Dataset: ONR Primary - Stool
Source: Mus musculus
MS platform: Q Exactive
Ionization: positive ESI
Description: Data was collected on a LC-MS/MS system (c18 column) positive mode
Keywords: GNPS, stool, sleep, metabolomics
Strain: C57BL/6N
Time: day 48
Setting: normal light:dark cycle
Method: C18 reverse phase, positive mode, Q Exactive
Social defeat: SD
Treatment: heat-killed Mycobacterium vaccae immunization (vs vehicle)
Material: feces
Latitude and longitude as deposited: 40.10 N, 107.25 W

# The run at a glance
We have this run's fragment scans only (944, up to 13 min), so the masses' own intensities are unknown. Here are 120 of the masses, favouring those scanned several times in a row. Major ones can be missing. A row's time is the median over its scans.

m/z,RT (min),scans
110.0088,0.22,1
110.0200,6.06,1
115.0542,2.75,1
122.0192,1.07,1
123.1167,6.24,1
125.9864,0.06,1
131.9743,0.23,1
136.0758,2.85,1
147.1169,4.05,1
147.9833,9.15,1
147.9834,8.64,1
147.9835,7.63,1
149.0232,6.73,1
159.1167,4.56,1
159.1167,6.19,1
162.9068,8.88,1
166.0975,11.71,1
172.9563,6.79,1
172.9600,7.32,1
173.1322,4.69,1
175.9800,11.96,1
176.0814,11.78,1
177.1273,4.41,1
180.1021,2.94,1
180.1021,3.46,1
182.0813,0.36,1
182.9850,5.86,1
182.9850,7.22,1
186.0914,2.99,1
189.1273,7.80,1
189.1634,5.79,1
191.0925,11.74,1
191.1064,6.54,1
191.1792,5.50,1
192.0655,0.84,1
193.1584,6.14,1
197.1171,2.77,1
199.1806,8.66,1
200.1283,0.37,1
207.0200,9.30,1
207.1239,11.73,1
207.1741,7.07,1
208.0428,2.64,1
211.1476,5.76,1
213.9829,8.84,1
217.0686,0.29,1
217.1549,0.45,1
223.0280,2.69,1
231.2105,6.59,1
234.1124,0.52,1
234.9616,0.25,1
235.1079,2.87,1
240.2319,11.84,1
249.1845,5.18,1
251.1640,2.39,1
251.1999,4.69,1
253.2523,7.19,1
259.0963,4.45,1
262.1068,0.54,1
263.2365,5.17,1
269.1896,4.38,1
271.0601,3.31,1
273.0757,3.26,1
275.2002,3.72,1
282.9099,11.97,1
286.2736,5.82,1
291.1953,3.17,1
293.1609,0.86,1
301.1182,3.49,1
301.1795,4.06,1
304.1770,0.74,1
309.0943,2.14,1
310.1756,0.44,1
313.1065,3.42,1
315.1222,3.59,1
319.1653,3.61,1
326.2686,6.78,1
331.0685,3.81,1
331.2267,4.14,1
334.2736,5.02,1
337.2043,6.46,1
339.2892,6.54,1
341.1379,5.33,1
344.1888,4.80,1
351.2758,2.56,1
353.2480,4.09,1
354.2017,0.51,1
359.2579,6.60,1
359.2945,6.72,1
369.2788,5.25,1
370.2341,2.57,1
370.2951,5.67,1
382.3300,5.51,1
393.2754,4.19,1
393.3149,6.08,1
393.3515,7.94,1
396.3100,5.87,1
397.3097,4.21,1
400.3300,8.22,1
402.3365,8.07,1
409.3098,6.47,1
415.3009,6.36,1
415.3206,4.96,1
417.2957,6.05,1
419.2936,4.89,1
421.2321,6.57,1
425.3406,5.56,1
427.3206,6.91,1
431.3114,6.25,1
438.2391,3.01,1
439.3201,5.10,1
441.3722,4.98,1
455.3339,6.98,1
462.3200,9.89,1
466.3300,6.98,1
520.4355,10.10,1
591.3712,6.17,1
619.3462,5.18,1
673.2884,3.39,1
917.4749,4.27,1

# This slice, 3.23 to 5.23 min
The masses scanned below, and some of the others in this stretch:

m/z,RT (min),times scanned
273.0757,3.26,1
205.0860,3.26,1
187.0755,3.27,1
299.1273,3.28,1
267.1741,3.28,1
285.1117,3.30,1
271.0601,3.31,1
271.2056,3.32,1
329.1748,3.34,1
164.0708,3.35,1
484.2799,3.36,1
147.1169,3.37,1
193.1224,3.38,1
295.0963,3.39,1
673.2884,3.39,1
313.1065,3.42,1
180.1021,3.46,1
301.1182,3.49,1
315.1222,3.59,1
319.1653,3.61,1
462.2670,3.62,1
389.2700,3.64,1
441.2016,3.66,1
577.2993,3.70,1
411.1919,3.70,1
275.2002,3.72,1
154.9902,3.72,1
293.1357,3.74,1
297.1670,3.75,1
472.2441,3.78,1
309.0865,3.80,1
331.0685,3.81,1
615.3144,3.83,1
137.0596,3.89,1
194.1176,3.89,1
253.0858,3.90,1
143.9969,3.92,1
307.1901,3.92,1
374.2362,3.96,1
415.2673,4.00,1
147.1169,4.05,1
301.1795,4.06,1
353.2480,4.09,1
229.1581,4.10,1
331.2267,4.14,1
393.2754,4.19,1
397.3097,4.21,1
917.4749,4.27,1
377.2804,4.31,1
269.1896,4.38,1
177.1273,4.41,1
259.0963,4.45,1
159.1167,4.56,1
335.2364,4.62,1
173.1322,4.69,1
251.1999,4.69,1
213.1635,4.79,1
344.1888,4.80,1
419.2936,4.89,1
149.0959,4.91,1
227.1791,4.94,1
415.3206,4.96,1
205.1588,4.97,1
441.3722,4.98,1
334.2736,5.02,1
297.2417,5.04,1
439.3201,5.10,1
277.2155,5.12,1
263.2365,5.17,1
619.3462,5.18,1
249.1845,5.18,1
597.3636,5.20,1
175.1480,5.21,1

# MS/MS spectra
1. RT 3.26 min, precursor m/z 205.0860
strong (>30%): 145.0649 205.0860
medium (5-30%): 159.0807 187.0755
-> Ion formula C12H13O3+; adduct and structure open. Estimated probability 1.00.
Annotated peaks:
  205.0860 C12H13O3+ (precursor)
  187.0755 C12H11O2+ loss of H2O
  159.0807 C11H11O+ loss of CH2O2
  145.0649 C10H9O+ loss of C2H4O2

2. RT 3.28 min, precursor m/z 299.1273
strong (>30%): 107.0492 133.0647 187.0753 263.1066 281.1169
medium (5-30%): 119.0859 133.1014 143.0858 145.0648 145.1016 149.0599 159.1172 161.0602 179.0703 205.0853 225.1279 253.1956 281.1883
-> C18H18O4, [M+H]+: Enterolactone or an isomer (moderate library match). c1(O)cccc(CC2COC(=O)C2Cc2cccc(O)c2)c1.
Annotated peaks:
  281.1169 C18H17O3+ loss of H2O
  263.1066 C18H15O2+ loss of 2 H2O
  205.0853 C12H13O3+ loss of C6H6O
  187.0753 C12H11O2+
  179.0703 C10H11O3+
  161.0602 C10H9O2+
  149.0599 C9H9O2+
  145.0648 C10H9O+
  133.0647 C9H9O+
  107.0492 C7H7O+

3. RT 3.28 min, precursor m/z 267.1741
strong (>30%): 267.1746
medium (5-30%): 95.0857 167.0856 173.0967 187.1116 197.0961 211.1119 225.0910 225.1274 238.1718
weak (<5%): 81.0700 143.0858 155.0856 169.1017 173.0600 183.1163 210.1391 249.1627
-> Ion formula C19H23O+; adduct and structure open. Estimated probability 0.98.
Annotated peaks:
  267.1746 C19H23O+ (precursor)
  249.1627 C19H21+ loss of H2O
  238.1718 C18H22+•
  225.1274 C16H17O+ loss of C3H6
  211.1119 C15H15O+ loss of C4H8
  197.0961 C14H13O+ loss of C5H10
  187.1116 C13H15O+ loss of C6H8
  183.1163 C14H15+ loss of C5H8O
  173.0967 C12H13O+ loss of C7H10
  169.1017 C13H13+ loss of C6H10O
  167.0856 C13H11+
  155.0856 C12H11+
  143.0858 C11H11+
  95.0857 C7H11+
  81.0700 C6H9+

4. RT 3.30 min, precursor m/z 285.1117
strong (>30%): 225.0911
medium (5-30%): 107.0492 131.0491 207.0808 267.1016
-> C17H17O4+; most likely C17H16O4 as [M+H]+. No structure assigned. Estimated probability 0.93.
Annotated peaks:
  267.1016 C17H15O3+ loss of H2O
  225.0911 C15H13O2+ loss of C2H4O2
  207.0808 C15H11O+ loss of C2H6O3
  131.0491 C9H7O+
  107.0492 C7H7O+

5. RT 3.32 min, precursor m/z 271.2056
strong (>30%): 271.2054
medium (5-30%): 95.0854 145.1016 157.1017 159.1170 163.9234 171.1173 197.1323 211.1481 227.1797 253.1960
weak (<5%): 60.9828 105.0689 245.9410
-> Ion formula C19H27O+; adduct and structure open. Estimated probability 1.00.
Annotated peaks:
  271.2054 C19H27O+ (precursor)
  253.1960 C19H25+ loss of H2O
  227.1797 C17H23+ loss of C2H4O
  211.1481 C16H19+ loss of C3H8O
  197.1323 C15H17+ loss of C4H10O
  171.1173 C13H15+
  159.1170 C12H15+
  157.1017 C12H13+
  145.1016 C11H13+
  105.0689 C8H9+
  95.0854 C7H11+

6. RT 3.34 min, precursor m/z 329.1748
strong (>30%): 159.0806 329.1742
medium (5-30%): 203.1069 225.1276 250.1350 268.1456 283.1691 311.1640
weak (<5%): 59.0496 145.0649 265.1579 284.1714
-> Ion formula C20H25O4+; adduct and structure open. Estimated probability 1.00.
Annotated peaks:
  329.1742 C20H25O4+ (precursor)
  311.1640 C20H23O3+ loss of H2O
  283.1691 C19H23O2+ loss of CH2O2
  268.1456 C18H20O2+•
  265.1579 C19H21O+ loss of CH2O2 + H2O
  250.1350 C18H18O+•
  225.1276 C16H17O+
  203.1069 C13H15O2+
  159.0806 C11H11O+
  145.0649 C10H9O+
  59.0496 C3H7O+

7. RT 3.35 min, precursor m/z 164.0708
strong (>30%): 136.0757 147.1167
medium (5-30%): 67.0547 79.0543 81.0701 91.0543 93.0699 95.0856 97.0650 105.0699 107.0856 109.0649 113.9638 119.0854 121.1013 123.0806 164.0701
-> Best ion formula, uncertain: C9H10NO2+. Estimated probability 0.74.
Annotated peaks:
  164.0701 C9H10NO2+ (precursor)
  136.0757 C8H10NO+ loss of CO
  109.0649 C7H9O+ loss of C2HNO
  105.0699 C8H9+ loss of CHNO2
  97.0650 C6H9O+ loss of C3HNO
  93.0699 C7H9+ loss of C2HNO2
  91.0543 C7H7+ loss of C2H3NO2
  81.0701 C6H9+ loss of C3HNO2
  79.0543 C6H7+ loss of C3H3NO2
  67.0547 C5H7+ loss of C4H3NO2

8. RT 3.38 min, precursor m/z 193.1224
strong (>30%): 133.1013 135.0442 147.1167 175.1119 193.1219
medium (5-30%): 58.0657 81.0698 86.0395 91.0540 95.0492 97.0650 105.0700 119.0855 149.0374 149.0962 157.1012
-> Ion formula C12H17O2+; adduct and structure open. Estimated probability 1.00.
Annotated peaks:
  193.1219 C12H17O2+ (precursor)
  175.1119 C12H15O+ loss of H2O
  157.1012 C12H13+ loss of 2 H2O
  149.0962 C10H13O+ loss of C2H4O
  147.1167 C11H15+ loss of CH2O2
  135.0442 C8H7O2+ loss of C4H10
  133.1013 C10H13+ loss of C2H4O2
  119.0855 C9H11+ loss of C3H6O2
  105.0700 C8H9+ loss of C4H8O2
  97.0650 C6H9O+ loss of C6H8O
  95.0492 C6H7O+ loss of C6H10O
  91.0540 C7H7+
  81.0698 C6H9+

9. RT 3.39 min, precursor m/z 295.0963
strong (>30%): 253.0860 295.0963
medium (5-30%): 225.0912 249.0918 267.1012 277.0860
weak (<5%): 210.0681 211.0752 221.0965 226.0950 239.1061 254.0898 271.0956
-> Ion formula C18H15O4+; adduct and structure open. Estimated probability 1.00.
Annotated peaks:
  295.0963 C18H15O4+ (precursor)
  277.0860 C18H13O3+ loss of H2O
  267.1012 C17H15O3+ loss of CO
  253.0860 C16H13O3+ loss of C2H2O
  249.0918 C17H13O2+ loss of CH2O2
  239.1061 C16H15O2+ loss of C2O2
  225.0912 C15H13O2+ loss of C3H2O2
  221.0965 C16H13O+ loss of C2H2O3
  211.0752 C14H11O2+ loss of C4H4O2

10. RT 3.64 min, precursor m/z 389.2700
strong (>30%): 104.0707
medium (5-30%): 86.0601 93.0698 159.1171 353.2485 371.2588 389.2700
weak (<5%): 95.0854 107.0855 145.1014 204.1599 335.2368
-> Best ion formula, uncertain: C24H37O4+. This scan alone may not settle the call. Much of the strong signal is not assigned to this ion.

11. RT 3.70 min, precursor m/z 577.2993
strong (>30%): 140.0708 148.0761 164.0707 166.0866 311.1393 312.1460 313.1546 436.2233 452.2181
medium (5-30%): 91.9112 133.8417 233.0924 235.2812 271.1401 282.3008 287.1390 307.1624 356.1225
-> Best ion formula, uncertain: C32H41N4O6+. Estimated probability 0.58.
Annotated peaks:
  452.2181 C25H30N3O5+
  436.2233 C25H30N3O4+
  356.1225 C18H18N3O5+
  313.1546 C18H21N2O3+
  312.1460 C18H20N2O3+•
  311.1393 C18H19N2O3+
  307.1624 C11H23N4O6+
  287.1390 C16H19N2O3+
  271.1401 C11H19N4O4+
  233.0924 C12H13N2O3+
  166.0866 C9H12NO2+
  164.0707 C9H10NO2+
  148.0761 C9H10NO+
  140.0708 C7H10NO2+

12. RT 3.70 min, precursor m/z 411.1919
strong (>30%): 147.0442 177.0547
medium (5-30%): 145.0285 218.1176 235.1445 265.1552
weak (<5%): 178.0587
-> Likely COc1cc(C=CC(=O)NCCCCNC(=O)C=Cc2ccc(O)cc2)ccc1O (C23H26N2O5, [M+H]+). Estimated probability 0.72.
Annotated peaks:
  265.1552 C14H21N2O3+
  235.1445 C13H19N2O2+ from *NCCCCNC(=O)C=Cc1ccc(O)cc1
  218.1176 C13H16NO2+ from *CCCCNC(=O)C=Cc1ccc(O)cc1
  177.0547 C10H9O3+ feruloyl acylium
  147.0442 C9H7O2+ coumaroyl acylium
  145.0285 C9H5O2+
Ranked candidates for C23H26N2O5 [M+H]+:
  COc1cc(C=CC(=O)NCCCCNC(=O)C=Cc2ccc(O)cc2)ccc1O 0.72
  Coumaroyl feruloylputrescine, COc1cc(C=CC(=O)N(CCCCN)C(=O)C=Cc2ccc(O)cc2)ccc1O 0.04
  something else 0.24

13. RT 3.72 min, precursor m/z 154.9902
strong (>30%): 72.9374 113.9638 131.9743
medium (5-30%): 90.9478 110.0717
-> Reads as inorganic or metal-containing ion. Estimated probability 0.80.

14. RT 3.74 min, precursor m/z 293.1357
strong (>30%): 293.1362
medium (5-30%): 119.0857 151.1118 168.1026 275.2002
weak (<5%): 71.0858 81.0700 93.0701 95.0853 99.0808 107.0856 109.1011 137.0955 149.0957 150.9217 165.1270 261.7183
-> Best ion formula, uncertain: C14H22NaO5+. This scan alone may not settle the call. Estimated probability 0.72.
Annotated peaks:
  293.1362 C14H22NaO5+ (precursor)
  165.1270 C11H17O+
  151.1118 C10H15O+
  149.0957 C10H13O+
  137.0955 C9H13O+
  119.0857 C9H11+
  109.1011 C8H13+
  107.0856 C8H11+
  99.0808 C6H11O+
  95.0853 C7H11+
  93.0701 C7H9+
  81.0700 C6H9+
  71.0858 C5H11+

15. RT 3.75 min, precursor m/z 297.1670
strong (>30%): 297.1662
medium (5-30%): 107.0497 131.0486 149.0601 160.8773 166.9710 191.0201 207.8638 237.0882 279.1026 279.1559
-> Best ion formula, uncertain: C14H26NaO5+. This scan alone may not settle the call. Estimated probability 0.77.
Annotated peaks:
  297.1662 C14H26NaO5+ (precursor)
  279.1559 C14H24NaO4+ loss of H2O
  149.0601 C9H9O2+
  131.0486 C9H7O+
  107.0497 C7H7O+

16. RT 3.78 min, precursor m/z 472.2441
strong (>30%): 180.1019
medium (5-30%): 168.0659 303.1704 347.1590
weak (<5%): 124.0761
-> By mass alone: 168.0659 C8H10NO3+. Tentative formulas, best first: C25H34N3O6+, score 0.43.

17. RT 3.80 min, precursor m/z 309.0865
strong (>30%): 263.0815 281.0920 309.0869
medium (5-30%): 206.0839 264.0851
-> Likely Flazin, O=C(O)c1cc2c([nH]c3ccccc32)c(-c2ccc(CO)o2)n1 (C17H12N2O4, [M+H]+). Estimated probability 0.75.
Annotated peaks:
  309.0869 C17H13N2O4+ (precursor)
  281.0920 C16H13N2O3+ loss of CO
  263.0815 C16H11N2O2+ loss of CH2O2
Ranked candidates for C17H12N2O4 [M+H]+:
  Flazin, O=C(O)c1cc2c([nH]c3ccccc32)c(-c2ccc(CO)o2)n1 0.75
  something else 0.25

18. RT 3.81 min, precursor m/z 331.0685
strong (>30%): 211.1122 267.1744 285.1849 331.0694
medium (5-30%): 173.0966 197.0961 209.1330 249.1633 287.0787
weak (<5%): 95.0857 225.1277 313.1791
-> Comes out with scan 17, and the two masses fit one molecule, C17H12N2O4, as [M+H]+ there and [M+Na]+ here. So this ion is probably C17H12N2NaO4+.

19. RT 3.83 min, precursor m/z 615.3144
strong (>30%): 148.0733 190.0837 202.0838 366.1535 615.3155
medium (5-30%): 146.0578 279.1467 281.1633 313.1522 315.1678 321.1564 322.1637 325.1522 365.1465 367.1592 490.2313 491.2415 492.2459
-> Tentatively Urobilinogen, CCC1=C(C)C(Cc2[nH]c(Cc3[nH]c(CC4NC(=O)C(C)=C4CC)c(C)c3CCC(=O)O)c(CCC(=O)O)c2C)NC1=O (C33H44N4O6, [M+Na]+). Estimated probability 0.64.
Annotated peaks:
  615.3155 C33H44N4NaO6+ (precursor)
  492.2459 C26H35N3NaO5+
  490.2313 C26H33N3NaO5+
  281.1633 C16H22N2NaO+
  279.1467 C16H20N2NaO+
  202.0838 C10H13NNaO2+
  190.0837 C9H13NNaO2+
  148.0733 C7H11NNaO+
  146.0578 C7H9NNaO+
Ranked candidates for C33H44N4O6 [M+Na]+:
  Urobilinogen, CCC1=C(C)C(Cc2[nH]c(Cc3[nH]c(CC4NC(=O)C(C)=C4CC)c(C)c3CCC(=O)O)c(CCC(=O)O)c2C)NC1=O 0.64
  CCC1=C(C)C(Cc2[nH]c(Cc3[nH]c(CC4NC(=O)C(CC)=C4C)c(C)c3CCC(=O)O)c(CCC(=O)O)c2C)NC1=O 0.04
  something else 0.32

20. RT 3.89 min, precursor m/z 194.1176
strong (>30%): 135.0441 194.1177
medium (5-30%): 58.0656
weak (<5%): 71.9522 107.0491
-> Tentatively (4-carboxyphenyl)methyl-trimethylazanium, C[N+](C)(C)Cc1ccc(C(=O)O)cc1 (C11H16NO2, [M]+). Estimated probability 0.57.
Annotated peaks:
  194.1177 C11H16NO2+ (precursor)
  135.0441 C8H7O2+ loss of C3H9N
  107.0491 C7H7O+ loss of C4H9NO
  58.0656 C3H8N+
Ranked candidates for C11H16NO2 [M]+:
  (4-carboxyphenyl)methyl-trimethylazanium, C[N+](C)(C)Cc1ccc(C(=O)O)cc1 0.57
  (3-carboxyphenyl)methyl-trimethylazanium, C[N+](C)(C)Cc1cccc(C(=O)O)c1 0.06
  something else 0.37

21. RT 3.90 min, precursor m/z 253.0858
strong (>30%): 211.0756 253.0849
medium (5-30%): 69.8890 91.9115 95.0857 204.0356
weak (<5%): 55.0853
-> Best ion formula, uncertain: C16H13O3+. Estimated probability 0.86.
Annotated peaks:
  253.0849 C16H13O3+ (precursor)
  211.0756 C14H11O2+ loss of C2H2O
Ranked candidates:
  (9-oxo-10H-anthracen-2-yl) acetate, CC(=O)Oc1ccc2c(c1)C(=O)c1ccccc1C2 as [M+H]+ 0.11
  (4-acetyloxy-3-phenylphenyl) acetate, CC(=O)Oc1ccc(OC(C)=O)c(-c2ccccc2)c1 as [M+H-H2O]+ 0.04
  1-(7-acetyldibenzofuran-3-yl)ethanone, CC(=O)c1ccc2c(c1)oc1cc(C(C)=O)ccc12 as [M+H]+ 0.03
  something else 0.82

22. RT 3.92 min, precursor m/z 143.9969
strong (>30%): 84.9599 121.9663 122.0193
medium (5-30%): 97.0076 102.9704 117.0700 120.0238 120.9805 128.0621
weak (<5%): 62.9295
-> Reads as inorganic or metal-containing ion. This scan alone may not settle the call. Estimated probability 0.78.

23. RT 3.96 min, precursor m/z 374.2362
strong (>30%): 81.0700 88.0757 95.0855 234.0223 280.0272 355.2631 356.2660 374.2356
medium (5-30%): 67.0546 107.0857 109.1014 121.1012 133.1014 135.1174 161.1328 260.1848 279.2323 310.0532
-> By mass alone: 161.1328 C12H17+, 135.1174 C10H15+, 133.1014 C10H13+, 121.1012 C9H13+, 109.1014 C8H13+, 107.0857 C8H11+, 95.0855 C7H11+, 88.0757 C4H10NO+, 81.0700 C6H9+, 67.0546 C5H7+.

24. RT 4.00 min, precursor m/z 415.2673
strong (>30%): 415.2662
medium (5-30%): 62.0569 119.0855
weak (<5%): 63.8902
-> Best ion formula, uncertain: C26H41P2+.

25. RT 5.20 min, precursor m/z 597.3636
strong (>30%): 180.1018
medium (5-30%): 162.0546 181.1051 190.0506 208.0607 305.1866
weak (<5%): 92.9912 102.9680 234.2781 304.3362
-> Likely Stercobilinogen, CCC1C(=O)NC(Cc2[nH]c(Cc3[nH]c(CC4NC(=O)C(C)C4CC)c(C)c3CCC(=O)O)c(CCC(=O)O)c2C)C1C (C33H48N4O6, [M+H]+). This ion alone may not settle the call. Estimated probability 0.72.
Annotated peaks:
  305.1866 C17H25N2O3+
  208.0607 C10H10NO4+
  190.0506 C10H8NO3+
  180.1018 C10H14NO2+
  162.0546 C9H8NO2+

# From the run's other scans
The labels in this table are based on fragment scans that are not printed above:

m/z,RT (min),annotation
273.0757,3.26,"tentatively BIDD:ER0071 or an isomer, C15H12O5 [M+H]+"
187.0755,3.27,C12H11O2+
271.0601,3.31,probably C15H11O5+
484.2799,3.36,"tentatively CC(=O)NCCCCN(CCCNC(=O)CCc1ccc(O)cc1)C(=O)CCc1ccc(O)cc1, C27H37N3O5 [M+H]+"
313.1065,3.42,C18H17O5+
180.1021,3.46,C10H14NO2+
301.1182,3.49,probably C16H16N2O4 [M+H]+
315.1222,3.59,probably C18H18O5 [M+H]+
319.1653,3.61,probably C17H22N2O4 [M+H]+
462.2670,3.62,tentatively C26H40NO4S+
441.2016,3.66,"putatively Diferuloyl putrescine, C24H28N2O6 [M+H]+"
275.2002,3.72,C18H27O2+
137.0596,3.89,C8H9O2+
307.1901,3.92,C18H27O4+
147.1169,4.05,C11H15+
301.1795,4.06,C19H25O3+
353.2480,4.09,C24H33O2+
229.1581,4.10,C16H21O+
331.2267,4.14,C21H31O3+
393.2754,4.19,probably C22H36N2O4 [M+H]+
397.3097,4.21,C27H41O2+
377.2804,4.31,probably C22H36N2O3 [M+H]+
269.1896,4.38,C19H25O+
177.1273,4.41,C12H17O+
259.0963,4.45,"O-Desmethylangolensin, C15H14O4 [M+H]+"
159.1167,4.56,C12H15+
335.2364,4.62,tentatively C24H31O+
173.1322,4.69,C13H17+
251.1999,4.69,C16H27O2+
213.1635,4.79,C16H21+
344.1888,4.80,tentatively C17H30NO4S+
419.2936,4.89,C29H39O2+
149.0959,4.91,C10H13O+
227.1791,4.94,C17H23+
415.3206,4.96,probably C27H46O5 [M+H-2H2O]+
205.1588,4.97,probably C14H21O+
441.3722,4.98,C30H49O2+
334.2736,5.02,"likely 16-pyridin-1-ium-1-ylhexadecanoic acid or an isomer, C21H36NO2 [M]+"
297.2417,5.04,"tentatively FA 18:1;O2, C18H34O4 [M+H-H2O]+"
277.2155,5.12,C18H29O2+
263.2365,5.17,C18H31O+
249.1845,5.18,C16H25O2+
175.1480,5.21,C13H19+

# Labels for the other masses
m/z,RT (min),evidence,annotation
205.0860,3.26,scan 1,C12H13O3+
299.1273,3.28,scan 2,"tentatively Enterolactone or an isomer, C18H18O4 [M+H]+"
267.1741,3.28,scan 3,C19H23O+
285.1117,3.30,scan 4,probably C17H16O4 [M+H]+
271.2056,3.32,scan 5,C19H27O+
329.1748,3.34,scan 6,C20H25O4+
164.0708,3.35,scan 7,tentatively C9H10NO2+
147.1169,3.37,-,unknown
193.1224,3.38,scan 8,C12H17O2+
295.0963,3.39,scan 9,C18H15O4+
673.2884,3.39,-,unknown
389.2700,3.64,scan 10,tentatively C24H37O4+ (the spectrum may be mixed)
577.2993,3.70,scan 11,tentatively C32H41N4O6+
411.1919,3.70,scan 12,"likely COc1cc(C=CC(=O)NCCCCNC(=O)C=Cc2ccc(O)cc2)ccc1O, C23H26N2O5 [M+H]+"
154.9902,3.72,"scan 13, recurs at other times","probably an inorganic or metal-containing ion (perhaps background, or a peak's tail)"
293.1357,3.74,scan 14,tentatively C14H22NaO5+
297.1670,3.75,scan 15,tentatively C14H26NaO5+
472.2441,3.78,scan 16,unknown
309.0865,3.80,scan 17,"likely Flazin, C17H12N2O4 [M+H]+"
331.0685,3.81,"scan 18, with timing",probably [M+Na]+ of the molecule that gives 309.0865 (likely Flazin)
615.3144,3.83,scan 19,"tentatively Urobilinogen, C33H44N4O6 [M+Na]+"
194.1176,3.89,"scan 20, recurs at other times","tentatively (4-carboxyphenyl)methyl-trimethylazanium, C11H16NO2 [M]+, usually a lab contaminant (perhaps background, or a peak's tail)"
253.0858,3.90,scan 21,tentatively C16H13O3+
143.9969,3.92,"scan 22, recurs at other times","probably an inorganic or metal-containing ion (perhaps background, or a peak's tail)"
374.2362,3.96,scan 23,unknown
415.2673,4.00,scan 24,tentatively C26H41P2+
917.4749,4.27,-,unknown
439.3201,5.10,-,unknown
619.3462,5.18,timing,probably [M+Na]+ of the molecule that gives 597.3636 (likely Stercobilinogen)
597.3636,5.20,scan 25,"likely Stercobilinogen, C33H48N4O6 [M+H]+"

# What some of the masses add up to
- At 3.80 min, 2 masses probably come from one molecule, likely Flazin (C17H12N2O4): 309.0865 [M+H]+ and 331.0685 [M+Na]+.
- At 5.20 min, 2 masses probably come from one molecule, likely Stercobilinogen (C33H48N4O6): 597.3636 [M+H]+ and 619.3462 [M+Na]+.